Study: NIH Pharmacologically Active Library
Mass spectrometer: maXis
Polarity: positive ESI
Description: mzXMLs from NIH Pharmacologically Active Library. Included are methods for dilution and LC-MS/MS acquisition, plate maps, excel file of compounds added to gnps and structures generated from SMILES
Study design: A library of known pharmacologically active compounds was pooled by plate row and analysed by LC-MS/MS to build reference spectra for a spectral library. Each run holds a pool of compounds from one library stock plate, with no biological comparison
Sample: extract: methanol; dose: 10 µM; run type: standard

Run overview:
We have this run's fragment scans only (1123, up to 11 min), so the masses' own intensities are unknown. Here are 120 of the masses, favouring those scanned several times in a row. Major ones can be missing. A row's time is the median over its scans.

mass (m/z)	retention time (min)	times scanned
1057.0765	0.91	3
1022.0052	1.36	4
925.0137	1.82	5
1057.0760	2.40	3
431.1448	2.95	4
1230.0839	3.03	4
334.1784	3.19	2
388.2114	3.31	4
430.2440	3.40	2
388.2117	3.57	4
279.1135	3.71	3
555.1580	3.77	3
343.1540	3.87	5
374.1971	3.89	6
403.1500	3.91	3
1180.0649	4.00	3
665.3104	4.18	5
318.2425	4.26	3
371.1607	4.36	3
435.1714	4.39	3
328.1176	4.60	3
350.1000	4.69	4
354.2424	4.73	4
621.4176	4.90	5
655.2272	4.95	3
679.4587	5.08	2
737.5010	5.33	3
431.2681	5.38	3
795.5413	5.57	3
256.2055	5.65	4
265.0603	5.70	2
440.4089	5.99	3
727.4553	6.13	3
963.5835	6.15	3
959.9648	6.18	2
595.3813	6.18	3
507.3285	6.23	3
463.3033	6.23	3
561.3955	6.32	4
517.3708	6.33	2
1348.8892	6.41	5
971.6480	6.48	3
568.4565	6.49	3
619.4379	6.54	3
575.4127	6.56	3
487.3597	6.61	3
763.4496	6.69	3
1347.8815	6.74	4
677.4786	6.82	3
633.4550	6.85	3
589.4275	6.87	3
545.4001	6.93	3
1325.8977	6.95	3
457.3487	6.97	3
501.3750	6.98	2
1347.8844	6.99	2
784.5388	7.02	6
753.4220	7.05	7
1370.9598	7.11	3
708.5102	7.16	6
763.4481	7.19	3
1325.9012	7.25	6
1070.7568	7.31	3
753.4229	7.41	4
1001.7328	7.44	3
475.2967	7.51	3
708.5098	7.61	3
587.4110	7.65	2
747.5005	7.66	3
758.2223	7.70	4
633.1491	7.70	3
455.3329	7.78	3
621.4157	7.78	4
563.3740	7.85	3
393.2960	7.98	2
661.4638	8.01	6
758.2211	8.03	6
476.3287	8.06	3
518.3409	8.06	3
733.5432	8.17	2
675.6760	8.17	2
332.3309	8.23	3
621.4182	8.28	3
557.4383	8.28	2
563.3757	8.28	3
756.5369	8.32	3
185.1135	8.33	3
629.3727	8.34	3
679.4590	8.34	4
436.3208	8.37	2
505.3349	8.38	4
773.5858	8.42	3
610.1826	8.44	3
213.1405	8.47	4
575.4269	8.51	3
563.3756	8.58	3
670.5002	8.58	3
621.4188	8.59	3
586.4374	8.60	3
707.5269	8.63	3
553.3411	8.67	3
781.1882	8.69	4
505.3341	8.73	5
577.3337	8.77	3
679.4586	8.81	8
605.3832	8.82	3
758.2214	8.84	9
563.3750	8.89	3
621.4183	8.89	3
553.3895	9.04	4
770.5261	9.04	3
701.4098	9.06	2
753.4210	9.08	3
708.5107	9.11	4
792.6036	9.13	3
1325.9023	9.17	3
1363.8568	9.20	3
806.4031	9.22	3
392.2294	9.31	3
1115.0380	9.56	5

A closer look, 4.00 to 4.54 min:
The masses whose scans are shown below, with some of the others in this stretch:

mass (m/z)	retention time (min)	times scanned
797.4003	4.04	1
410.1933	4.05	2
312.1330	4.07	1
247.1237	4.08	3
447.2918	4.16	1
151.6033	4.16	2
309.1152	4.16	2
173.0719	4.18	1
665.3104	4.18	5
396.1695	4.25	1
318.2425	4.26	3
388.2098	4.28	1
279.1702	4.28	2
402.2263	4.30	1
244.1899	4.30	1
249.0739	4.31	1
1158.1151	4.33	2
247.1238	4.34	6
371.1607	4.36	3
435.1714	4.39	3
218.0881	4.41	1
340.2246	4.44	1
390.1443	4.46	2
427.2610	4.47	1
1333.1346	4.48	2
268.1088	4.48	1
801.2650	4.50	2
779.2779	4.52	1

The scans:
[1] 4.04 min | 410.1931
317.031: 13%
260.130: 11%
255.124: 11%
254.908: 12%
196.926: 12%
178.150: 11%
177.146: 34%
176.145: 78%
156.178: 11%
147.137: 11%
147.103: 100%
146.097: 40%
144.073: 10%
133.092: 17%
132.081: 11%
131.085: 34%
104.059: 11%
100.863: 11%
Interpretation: C22H29NO5, seen as [M+Na]+; assigned to Trimebutine, CCC(COC(=O)c1cc(OC)c(OC)c(OC)c1)(c1ccccc1)N(C)C. Another ion of the same compound would help confirm this.
Assigned peaks: 131.085 = C10H11+; 132.081 = C9H10N+; 146.097 = C10H12N+; 147.103 = C7H15O3+; 147.137 = C8H19O2+; 176.145 = C12H18N+; 255.124 = C13H19O5+; 260.130 = C15H18NO3+

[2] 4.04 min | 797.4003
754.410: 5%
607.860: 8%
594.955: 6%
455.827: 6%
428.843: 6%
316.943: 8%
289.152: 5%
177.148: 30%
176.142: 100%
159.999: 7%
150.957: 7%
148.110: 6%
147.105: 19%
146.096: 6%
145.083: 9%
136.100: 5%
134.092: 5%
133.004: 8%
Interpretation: [2M+Na]+ of C22H29NO5, probably Trimebutine, CCC(COC(=O)c1cc(OC)c(OC)c(OC)c1)(c1ccccc1)N(C)C. Another ion of the same compound would help confirm this.
Assigned peaks: 146.096 = C10H12N+

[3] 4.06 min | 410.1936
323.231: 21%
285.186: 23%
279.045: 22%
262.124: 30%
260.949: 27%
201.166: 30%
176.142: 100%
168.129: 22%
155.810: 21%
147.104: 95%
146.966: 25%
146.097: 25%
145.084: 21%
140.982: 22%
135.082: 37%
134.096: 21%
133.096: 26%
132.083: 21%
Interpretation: Ion formula C22H29NNaO5+; adduct and structure open. Another ion of the same compound would help confirm this. Much of the strong signal is not assigned to this ion.

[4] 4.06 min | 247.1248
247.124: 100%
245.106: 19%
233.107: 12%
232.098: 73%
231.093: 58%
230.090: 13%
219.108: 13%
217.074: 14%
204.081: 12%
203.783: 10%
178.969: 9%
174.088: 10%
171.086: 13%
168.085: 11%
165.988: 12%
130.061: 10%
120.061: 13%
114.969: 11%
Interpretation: C17H15N2+; most likely C17H14N2 as [M+H]+. No structure assigned.

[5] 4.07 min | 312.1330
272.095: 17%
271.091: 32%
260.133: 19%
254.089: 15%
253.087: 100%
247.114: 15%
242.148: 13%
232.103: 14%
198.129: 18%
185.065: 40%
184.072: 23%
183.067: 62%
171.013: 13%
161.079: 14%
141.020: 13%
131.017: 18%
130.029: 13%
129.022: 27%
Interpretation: C12H18ClN7O, seen as [M+H]+; assigned to 5-(N,N-Hexamethylene)amiloride, N=C(N)NC(=O)c1nc(Cl)c(N2CCCCCC2)nc1N.
Assigned peaks: 129.022 = C5H6ClN2+; 141.020 = C6H6ClN2+; 183.067 = C9H12ClN2+; 253.087 = C11H14ClN4O+
Possible structures for C12H18ClN7O [M+H]+ (probability): 5-(N,N-Hexamethylene)amiloride, N=C(N)NC(=O)c1nc(Cl)c(N2CCCCCC2)nc1N, p=100%; something else, p=0%

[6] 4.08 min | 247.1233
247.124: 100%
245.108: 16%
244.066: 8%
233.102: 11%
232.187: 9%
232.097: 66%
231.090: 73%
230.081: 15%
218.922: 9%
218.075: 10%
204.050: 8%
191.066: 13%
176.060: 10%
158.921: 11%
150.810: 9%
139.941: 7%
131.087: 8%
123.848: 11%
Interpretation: C17H15N2+; most likely C17H14N2 as [M+H]+. No structure assigned.
Assigned peaks: 231.090 = C16H11N2+; 247.124 = precursor
Possible structures for C17H14N2 [M+H]+ (probability): Ellipticine, Cc1c2ccncc2c(C)c2c1[nH]c1ccccc12, p=10%; 5,11-dimethyl-10H-pyrido[3,4-b]carbazole, Cc1c2cnccc2c(C)c2c1[nH]c1ccccc12, p=5%; Olivacine, Cc1[nH]ccc2c(C)c3nc4ccccc4c3cc12, p=4%; something else, p=81%

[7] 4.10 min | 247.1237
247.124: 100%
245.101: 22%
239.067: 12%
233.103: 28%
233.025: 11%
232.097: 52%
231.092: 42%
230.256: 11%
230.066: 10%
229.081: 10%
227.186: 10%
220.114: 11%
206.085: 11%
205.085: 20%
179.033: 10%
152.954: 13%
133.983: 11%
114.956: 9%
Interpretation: Ion formula C17H15N2+; adduct and structure open.

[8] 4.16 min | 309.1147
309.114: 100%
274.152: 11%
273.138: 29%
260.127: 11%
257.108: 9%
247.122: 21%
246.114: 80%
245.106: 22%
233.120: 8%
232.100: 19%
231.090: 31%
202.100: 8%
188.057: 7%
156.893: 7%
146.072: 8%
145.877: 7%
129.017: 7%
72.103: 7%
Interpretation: Tentative composition C19H18ClN2+.
Assigned peaks: 247.122 = C17H15N2+; 273.138 = C19H17N2+
Possible structures for C19H17ClN2 [M+H]+ (probability): 6-(2-chloroethyl)-5,11-dimethylpyrido[4,3-b]carbazole, Cc1c2cnccc2c(C)c2c1c1ccccc1n2CCCl, p=21%; 6-chloro-1-(4-methylphenyl)-2-propylindole-3-carbonitrile, CCCc1c(C#N)c2ccc(Cl)cc2n1-c1ccc(C)cc1, p=4%; 2-(2-chloroethyl)-3-phenyl-4,5-dihydrobenzo[g]indazole, ClCCn1nc2c(c1-c1ccccc1)CCc1ccccc1-2, p=3%; something else, p=72%

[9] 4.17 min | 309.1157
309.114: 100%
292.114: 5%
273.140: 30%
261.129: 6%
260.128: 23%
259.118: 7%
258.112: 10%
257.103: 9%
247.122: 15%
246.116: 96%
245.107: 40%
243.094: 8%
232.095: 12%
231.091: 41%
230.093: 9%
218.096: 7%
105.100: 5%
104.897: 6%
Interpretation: C19H18ClN2+; most likely C19H17ClN2 as [M+H]+. No structure assigned.
Assigned peaks: 218.096 = C16H12N+; 243.094 = C16H16Cl+; 273.140 = C19H17N2+; 309.114 = precursor
Possible structures for C19H17ClN2 [M+H]+ (probability): 2-(2-chloroethyl)-3-phenyl-4,5-dihydrobenzo[g]indazole, ClCCn1nc2c(c1-c1ccccc1)CCc1ccccc1-2, p=14%; 6-(2-chloroethyl)-5,11-dimethylpyrido[4,3-b]carbazole, Cc1c2cnccc2c(C)c2c1c1ccccc1n2CCCl, p=14%; 6-chloro-1-(4-methylphenyl)-2-propylindole-3-carbonitrile, CCCc1c(C#N)c2ccc(Cl)cc2n1-c1ccc(C)cc1, p=3%; something else, p=69%

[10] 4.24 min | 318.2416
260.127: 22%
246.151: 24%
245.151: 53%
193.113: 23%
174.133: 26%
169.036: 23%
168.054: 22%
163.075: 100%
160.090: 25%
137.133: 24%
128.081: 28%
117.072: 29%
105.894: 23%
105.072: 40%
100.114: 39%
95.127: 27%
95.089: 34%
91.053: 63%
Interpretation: C20H31NO2, seen as [M+H]+; assigned to drofenine, CCN(CC)CCOC(=O)C(c1ccccc1)C1CCCCC1. Much of the strong signal is not assigned to this ion.

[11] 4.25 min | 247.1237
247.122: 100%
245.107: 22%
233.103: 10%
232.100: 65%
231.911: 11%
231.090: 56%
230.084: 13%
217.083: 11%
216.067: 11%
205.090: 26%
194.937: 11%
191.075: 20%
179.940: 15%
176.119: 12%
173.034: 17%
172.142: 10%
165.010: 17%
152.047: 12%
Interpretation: C17H15N2+; most likely C17H14N2 as [M+H]+. No structure assigned.

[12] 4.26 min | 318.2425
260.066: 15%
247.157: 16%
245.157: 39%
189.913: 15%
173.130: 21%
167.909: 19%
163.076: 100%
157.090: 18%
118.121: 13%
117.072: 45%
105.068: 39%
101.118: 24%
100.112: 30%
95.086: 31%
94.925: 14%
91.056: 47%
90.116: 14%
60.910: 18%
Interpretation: C20H31NO2, seen as [M+H]+; assigned to drofenine, CCN(CC)CCOC(=O)C(c1ccccc1)C1CCCCC1. Much of the strong signal is not assigned to this ion.

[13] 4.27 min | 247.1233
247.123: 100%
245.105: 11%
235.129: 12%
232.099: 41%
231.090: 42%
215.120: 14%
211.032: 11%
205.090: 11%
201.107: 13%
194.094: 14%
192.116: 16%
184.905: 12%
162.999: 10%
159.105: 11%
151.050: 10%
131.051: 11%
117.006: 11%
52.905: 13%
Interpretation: C17H15N2+; most likely C17H14N2 as [M+H]+. No structure assigned.

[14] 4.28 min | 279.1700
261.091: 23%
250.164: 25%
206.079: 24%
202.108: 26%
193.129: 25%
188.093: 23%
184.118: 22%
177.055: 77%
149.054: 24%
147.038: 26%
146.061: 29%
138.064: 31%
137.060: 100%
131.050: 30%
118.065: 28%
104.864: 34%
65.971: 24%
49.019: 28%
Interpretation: [M+H]+ of C15H22N2O3; best candidate, uncertain: RO 20-1724, CCCCOc1cc(CC2CNC(=O)N2)ccc1OC.
Assigned peaks: 118.065 = C8H8N+; 131.050 = C9H7O+; 137.060 = C8H9O2+; 146.061 = C9H8NO+; 177.055 = C10H9O3+; 206.079 = C11H12NO3+
Possible structures for C15H22N2O3 [M+H]+ (probability): RO 20-1724, CCCCOc1cc(CC2CNC(=O)N2)ccc1OC, p=58%; something else, p=42%

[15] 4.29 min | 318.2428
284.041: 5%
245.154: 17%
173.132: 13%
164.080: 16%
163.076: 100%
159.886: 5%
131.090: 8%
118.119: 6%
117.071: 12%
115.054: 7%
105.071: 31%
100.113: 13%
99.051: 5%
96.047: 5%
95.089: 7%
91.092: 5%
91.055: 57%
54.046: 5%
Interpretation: C20H32NO2+; most likely C20H31NO2 as [M+H]+. No structure assigned.
Assigned peaks: 91.055 = C7H7+; 100.113 = C6H14N+; 105.071 = C8H9+; 115.054 = C9H7+; 117.071 = C9H9+; 163.076 = C10H11O2+; 173.132 = C13H17+; 245.154 = C16H21O2+
Possible structures for C20H31NO2 [M+H]+ (probability): drofenine, CCN(CC)CCOC(=O)C(c1ccccc1)C1CCCCC1, p=33%; something else, p=67%

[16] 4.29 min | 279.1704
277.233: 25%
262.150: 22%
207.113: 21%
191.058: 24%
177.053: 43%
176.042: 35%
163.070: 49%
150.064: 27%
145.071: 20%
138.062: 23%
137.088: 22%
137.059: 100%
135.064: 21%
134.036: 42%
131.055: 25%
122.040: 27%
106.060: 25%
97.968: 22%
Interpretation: [M+H]+ of C15H22N2O3; best candidate, uncertain: RO 20-1724, CCCCOc1cc(CC2CNC(=O)N2)ccc1OC. Much of the strong signal is not assigned to this ion.

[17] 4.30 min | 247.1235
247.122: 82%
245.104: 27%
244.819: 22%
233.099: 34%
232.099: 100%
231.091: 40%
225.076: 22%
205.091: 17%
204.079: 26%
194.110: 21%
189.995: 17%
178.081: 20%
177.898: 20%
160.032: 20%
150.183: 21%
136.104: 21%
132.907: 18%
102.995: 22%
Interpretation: C17H15N2+; most likely C17H14N2 as [M+H]+. No structure assigned. Much of the strong signal is not assigned to this ion.

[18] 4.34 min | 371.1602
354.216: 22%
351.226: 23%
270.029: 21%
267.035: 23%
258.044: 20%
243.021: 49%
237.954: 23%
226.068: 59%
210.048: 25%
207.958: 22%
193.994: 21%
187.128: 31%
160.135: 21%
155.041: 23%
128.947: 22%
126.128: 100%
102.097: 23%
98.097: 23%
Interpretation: Ion formula C21H27N2S2+; adduct and structure open.

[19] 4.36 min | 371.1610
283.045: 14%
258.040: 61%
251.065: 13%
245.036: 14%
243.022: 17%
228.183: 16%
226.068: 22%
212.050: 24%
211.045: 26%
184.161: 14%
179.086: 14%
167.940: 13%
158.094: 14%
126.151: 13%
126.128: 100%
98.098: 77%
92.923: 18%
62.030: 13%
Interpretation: Tentative composition C21H27N2S2+.
Assigned peaks: 98.098 = C6H12N+; 126.128 = C8H16N+; 158.094 = C11H12N+; 226.068 = C14H12NS+; 258.040 = C14H12NS2+

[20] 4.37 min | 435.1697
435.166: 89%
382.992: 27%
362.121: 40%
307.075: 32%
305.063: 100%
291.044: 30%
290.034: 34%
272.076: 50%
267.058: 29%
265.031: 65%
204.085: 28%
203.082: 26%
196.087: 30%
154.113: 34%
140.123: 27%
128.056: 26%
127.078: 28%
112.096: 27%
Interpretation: [M+H]+ of C23H25F3N2OS; best candidate, uncertain: Flupenthixol, OCCN1CCN(CCC=C2c3ccccc3Sc3ccc(C(F)(F)F)cc32)CC1.
Assigned peaks: 203.082 = C6H14F3N2S+; 265.031 = C14H8F3S+; 291.044 = C16H10F3S+; 305.063 = C17H12F3S+; 307.075 = C17H14F3S+; 362.121 = C20H19F3NS+; 435.166 = precursor
Possible structures for C23H25F3N2OS [M+H]+ (probability): Flupenthixol, OCCN1CCN(CCC=C2c3ccccc3Sc3ccc(C(F)(F)F)cc32)CC1, p=58%; OCCN1CCN(CC=CC2c3ccccc3Sc3ccc(C(F)(F)F)cc32)CC1, p=12%; something else, p=30%

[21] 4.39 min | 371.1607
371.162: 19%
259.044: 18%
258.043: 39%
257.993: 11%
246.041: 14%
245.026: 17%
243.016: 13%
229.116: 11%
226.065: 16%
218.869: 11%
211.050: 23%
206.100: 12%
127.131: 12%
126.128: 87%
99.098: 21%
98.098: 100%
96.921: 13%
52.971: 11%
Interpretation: Tentative composition C21H27N2S2+.
Assigned peaks: 98.098 = C6H12N+; 126.128 = C8H16N+; 206.100 = C12H16NS+; 226.065 = C14H12NS+; 246.041 = C13H12NS2+; 258.043 = C14H12NS2+; 371.162 = precursor

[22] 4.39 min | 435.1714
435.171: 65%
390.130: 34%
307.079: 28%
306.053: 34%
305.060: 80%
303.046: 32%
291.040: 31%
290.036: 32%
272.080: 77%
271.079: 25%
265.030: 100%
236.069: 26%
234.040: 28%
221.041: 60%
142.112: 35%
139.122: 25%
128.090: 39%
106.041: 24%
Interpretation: [M+H]+ of C23H25F3N2OS; best candidate, uncertain: Flupenthixol, OCCN1CCN(CCC=C2c3ccccc3Sc3ccc(C(F)(F)F)cc32)CC1. Class: Benzothiazines.
Assigned peaks: 139.122 = C8H15N2+; 265.030 = C14H8F3S+; 291.040 = C14H9F2N2OS+; 303.046 = C17H10F3S+; 305.060 = C17H12F3S+; 306.053 = C16H11F3NS+; 435.171 = precursor
Possible structures for C23H25F3N2OS [M+H]+ (probability): Flupenthixol, OCCN1CCN(CCC=C2c3ccccc3Sc3ccc(C(F)(F)F)cc32)CC1, p=61%; OCCN1CCN(CCC=C2c3ccccc3Sc3cccc(C(F)(F)F)c32)CC1, p=4%; something else, p=35%

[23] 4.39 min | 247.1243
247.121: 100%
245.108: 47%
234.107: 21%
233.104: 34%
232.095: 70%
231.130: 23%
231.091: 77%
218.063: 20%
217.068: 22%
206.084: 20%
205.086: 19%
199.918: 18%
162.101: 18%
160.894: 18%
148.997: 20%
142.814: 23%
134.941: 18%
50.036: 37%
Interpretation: Ion formula C17H15N2+; adduct and structure open. Much of the strong signal is not assigned to this ion.

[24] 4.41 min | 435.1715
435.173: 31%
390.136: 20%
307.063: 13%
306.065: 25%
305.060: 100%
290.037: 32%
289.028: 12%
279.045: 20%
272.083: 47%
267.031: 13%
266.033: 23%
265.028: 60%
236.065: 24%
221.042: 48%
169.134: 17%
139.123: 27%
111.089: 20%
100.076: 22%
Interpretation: [M+H]+ of C23H25F3N2OS, probably Flupenthixol, OCCN1CCN(CCC=C2c3ccccc3Sc3ccc(C(F)(F)F)cc32)CC1.
Assigned peaks: 100.076 = C5H10NO+; 139.123 = C8H15N2+; 169.134 = C9H17N2O+; 265.028 = C14H8F3S+; 279.045 = C15H10F3S+; 289.028 = C16H8F3S+; 305.060 = C17H12F3S+; 435.173 = precursor
Possible structures for C23H25F3N2OS [M+H]+ (probability): Flupenthixol, OCCN1CCN(CCC=C2c3ccccc3Sc3ccc(C(F)(F)F)cc32)CC1, p=78%; OCCN1CCN(CCC=C2c3ccccc3Sc3cccc(C(F)(F)F)c32)CC1, p=4%; something else, p=18%

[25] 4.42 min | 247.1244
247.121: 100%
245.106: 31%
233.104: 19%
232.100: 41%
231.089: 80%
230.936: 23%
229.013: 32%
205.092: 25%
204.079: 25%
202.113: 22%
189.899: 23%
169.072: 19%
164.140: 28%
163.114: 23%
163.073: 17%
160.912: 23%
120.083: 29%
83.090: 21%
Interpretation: C17H15N2+; most likely C17H14N2 as [M+H]+. No structure assigned.

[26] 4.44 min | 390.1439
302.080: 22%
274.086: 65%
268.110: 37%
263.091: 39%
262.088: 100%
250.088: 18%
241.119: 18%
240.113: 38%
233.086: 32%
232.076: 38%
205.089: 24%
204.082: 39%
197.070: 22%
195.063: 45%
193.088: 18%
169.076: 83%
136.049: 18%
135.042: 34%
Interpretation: Tentatively Tadalafil, CN1CC(=O)N2C(Cc3c([nH]c4ccccc34)C2c2ccc3c(c2)OCO3)C1=O or a related isomer (C22H19N3O4, [M+H]+).
Assigned peaks: 136.049 = C6H6N3O+; 169.076 = C11H9N2+; 197.070 = C12H9N2O+; 204.082 = C15H10N+; 232.076 = C16H10NO+; 240.113 = C14H14N3O+; 250.088 = C16H12NO2+; 262.088 = C17H12NO2+; 274.086 = C18H12NO2+; 302.080 = C19H12NO3+

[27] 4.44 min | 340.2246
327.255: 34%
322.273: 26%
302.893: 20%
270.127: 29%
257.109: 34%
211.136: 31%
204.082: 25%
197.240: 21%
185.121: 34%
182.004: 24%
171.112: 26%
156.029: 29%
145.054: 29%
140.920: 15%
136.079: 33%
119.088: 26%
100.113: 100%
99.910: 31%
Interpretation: Ion formula C20H31NNaO2+; adduct and structure open. Another ion of the same compound would help confirm this. Much of the strong signal is not assigned to this ion.

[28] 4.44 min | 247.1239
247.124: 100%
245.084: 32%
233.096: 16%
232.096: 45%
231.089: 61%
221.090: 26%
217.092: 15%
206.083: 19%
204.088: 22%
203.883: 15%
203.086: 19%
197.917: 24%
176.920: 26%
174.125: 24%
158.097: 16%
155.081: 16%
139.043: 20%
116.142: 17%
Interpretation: Tentative composition C17H15N2+. Much of the strong signal is not assigned to this ion.

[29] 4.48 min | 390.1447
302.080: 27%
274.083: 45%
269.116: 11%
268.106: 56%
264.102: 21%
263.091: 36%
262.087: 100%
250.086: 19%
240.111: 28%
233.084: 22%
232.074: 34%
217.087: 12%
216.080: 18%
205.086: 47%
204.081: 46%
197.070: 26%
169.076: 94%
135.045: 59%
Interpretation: [M+H]+ of C22H19N3O4; probably Tadalafil, CN1CC(=O)N2C(Cc3c([nH]c4ccccc34)C2c2ccc3c(c2)OCO3)C1=O or a near isomer.
Assigned peaks: 135.045 = C8H7O2+; 169.076 = C11H9N2+; 197.070 = C12H9N2O+; 204.081 = C15H10N+; 205.086 = C12H13O3+; 216.080 = C16H10N+; 217.087 = C13H13O3+; 240.111 = C14H14N3O+; 250.086 = C16H12NO2+; 262.087 = C17H12NO2+; 264.102 = C17H14NO2+; 268.106 = C15H14N3O2+; 269.116 = C17H17O3+; 302.080 = C19H12NO3+

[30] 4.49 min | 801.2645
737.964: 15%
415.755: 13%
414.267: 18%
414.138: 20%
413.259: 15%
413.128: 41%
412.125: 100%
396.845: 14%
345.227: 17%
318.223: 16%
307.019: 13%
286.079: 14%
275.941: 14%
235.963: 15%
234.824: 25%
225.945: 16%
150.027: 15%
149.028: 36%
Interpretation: Comes out with scan 29, and together they fit one molecule, C22H19N3O4, as [M+H]+ there and [2M+Na]+ here. [2M+Na]+ of C22H19N3O4; probably Tadalafil, CN1CC(=O)N2C(Cc3c([nH]c4ccccc34)C2c2ccc3c(c2)OCO3)C1=O or a near isomer. Class: Indoles and derivatives. Another ion of the same compound would help confirm this.

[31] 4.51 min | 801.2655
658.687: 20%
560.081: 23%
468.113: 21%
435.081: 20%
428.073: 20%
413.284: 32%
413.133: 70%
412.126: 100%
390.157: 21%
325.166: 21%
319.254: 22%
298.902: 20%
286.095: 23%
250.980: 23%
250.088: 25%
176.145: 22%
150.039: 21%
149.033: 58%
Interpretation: Comes out with scan 29, and the two masses fit one molecule, C22H19N3O4, as [M+H]+ there and [2M+Na]+ here. [2M+Na]+ of C22H19N3O4; probably Tadalafil, CN1CC(=O)N2C(Cc3c([nH]c4ccccc34)C2c2ccc3c(c2)OCO3)C1=O or a near isomer. Another ion of the same compound would help confirm this.
Assigned peaks: 176.145 = C12H18N+

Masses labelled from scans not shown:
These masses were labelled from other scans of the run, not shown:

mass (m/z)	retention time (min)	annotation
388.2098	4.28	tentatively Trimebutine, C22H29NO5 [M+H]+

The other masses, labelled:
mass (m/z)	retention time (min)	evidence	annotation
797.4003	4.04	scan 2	likely Trimebutine, C22H29NO5 [2M+Na]+
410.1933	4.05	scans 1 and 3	likely Trimebutine, C22H29NO5 [M+Na]+
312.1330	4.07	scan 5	5-(N,N-Hexamethylene)amiloride, C12H18ClN7O [M+H]+
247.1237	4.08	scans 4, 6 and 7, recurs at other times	probably C17H14N2 [M+H]+ (perhaps background, or a peak's tail)
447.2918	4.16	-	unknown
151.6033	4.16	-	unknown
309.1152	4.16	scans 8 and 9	probably C19H17ClN2 [M+H]+
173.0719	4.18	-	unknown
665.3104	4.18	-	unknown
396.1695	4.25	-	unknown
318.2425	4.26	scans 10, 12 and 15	likely drofenine, C20H31NO2 [M+H]+ (the spectrum may be mixed)
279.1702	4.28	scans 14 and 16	tentatively RO 20-1724, C15H22N2O3 [M+H]+
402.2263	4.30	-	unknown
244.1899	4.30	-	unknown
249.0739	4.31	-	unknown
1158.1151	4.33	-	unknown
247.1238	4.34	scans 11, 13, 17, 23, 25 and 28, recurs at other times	probably C17H14N2 [M+H]+ (perhaps background, or a peak's tail)
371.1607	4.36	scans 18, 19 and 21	probably C21H27N2S2+
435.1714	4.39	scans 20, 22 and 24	likely Flupenthixol, C23H25F3N2OS [M+H]+
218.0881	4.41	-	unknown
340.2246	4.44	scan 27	probably C20H31NNaO2+ (the spectrum may be mixed)
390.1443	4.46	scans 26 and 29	likely Tadalafil or an isomer, C22H19N3O4 [M+H]+
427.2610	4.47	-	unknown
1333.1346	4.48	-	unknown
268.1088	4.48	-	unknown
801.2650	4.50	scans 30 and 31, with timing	probably [2M+Na]+ of the molecule that gives 390.1443 (likely Tadalafil or an isomer)
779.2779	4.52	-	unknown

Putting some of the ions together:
- At 4.46 min, 2 masses probably come from one molecule, likely Tadalafil or an isomer (C22H19N3O4): 390.1443 [M+H]+ and 801.2650 [2M+Na]+.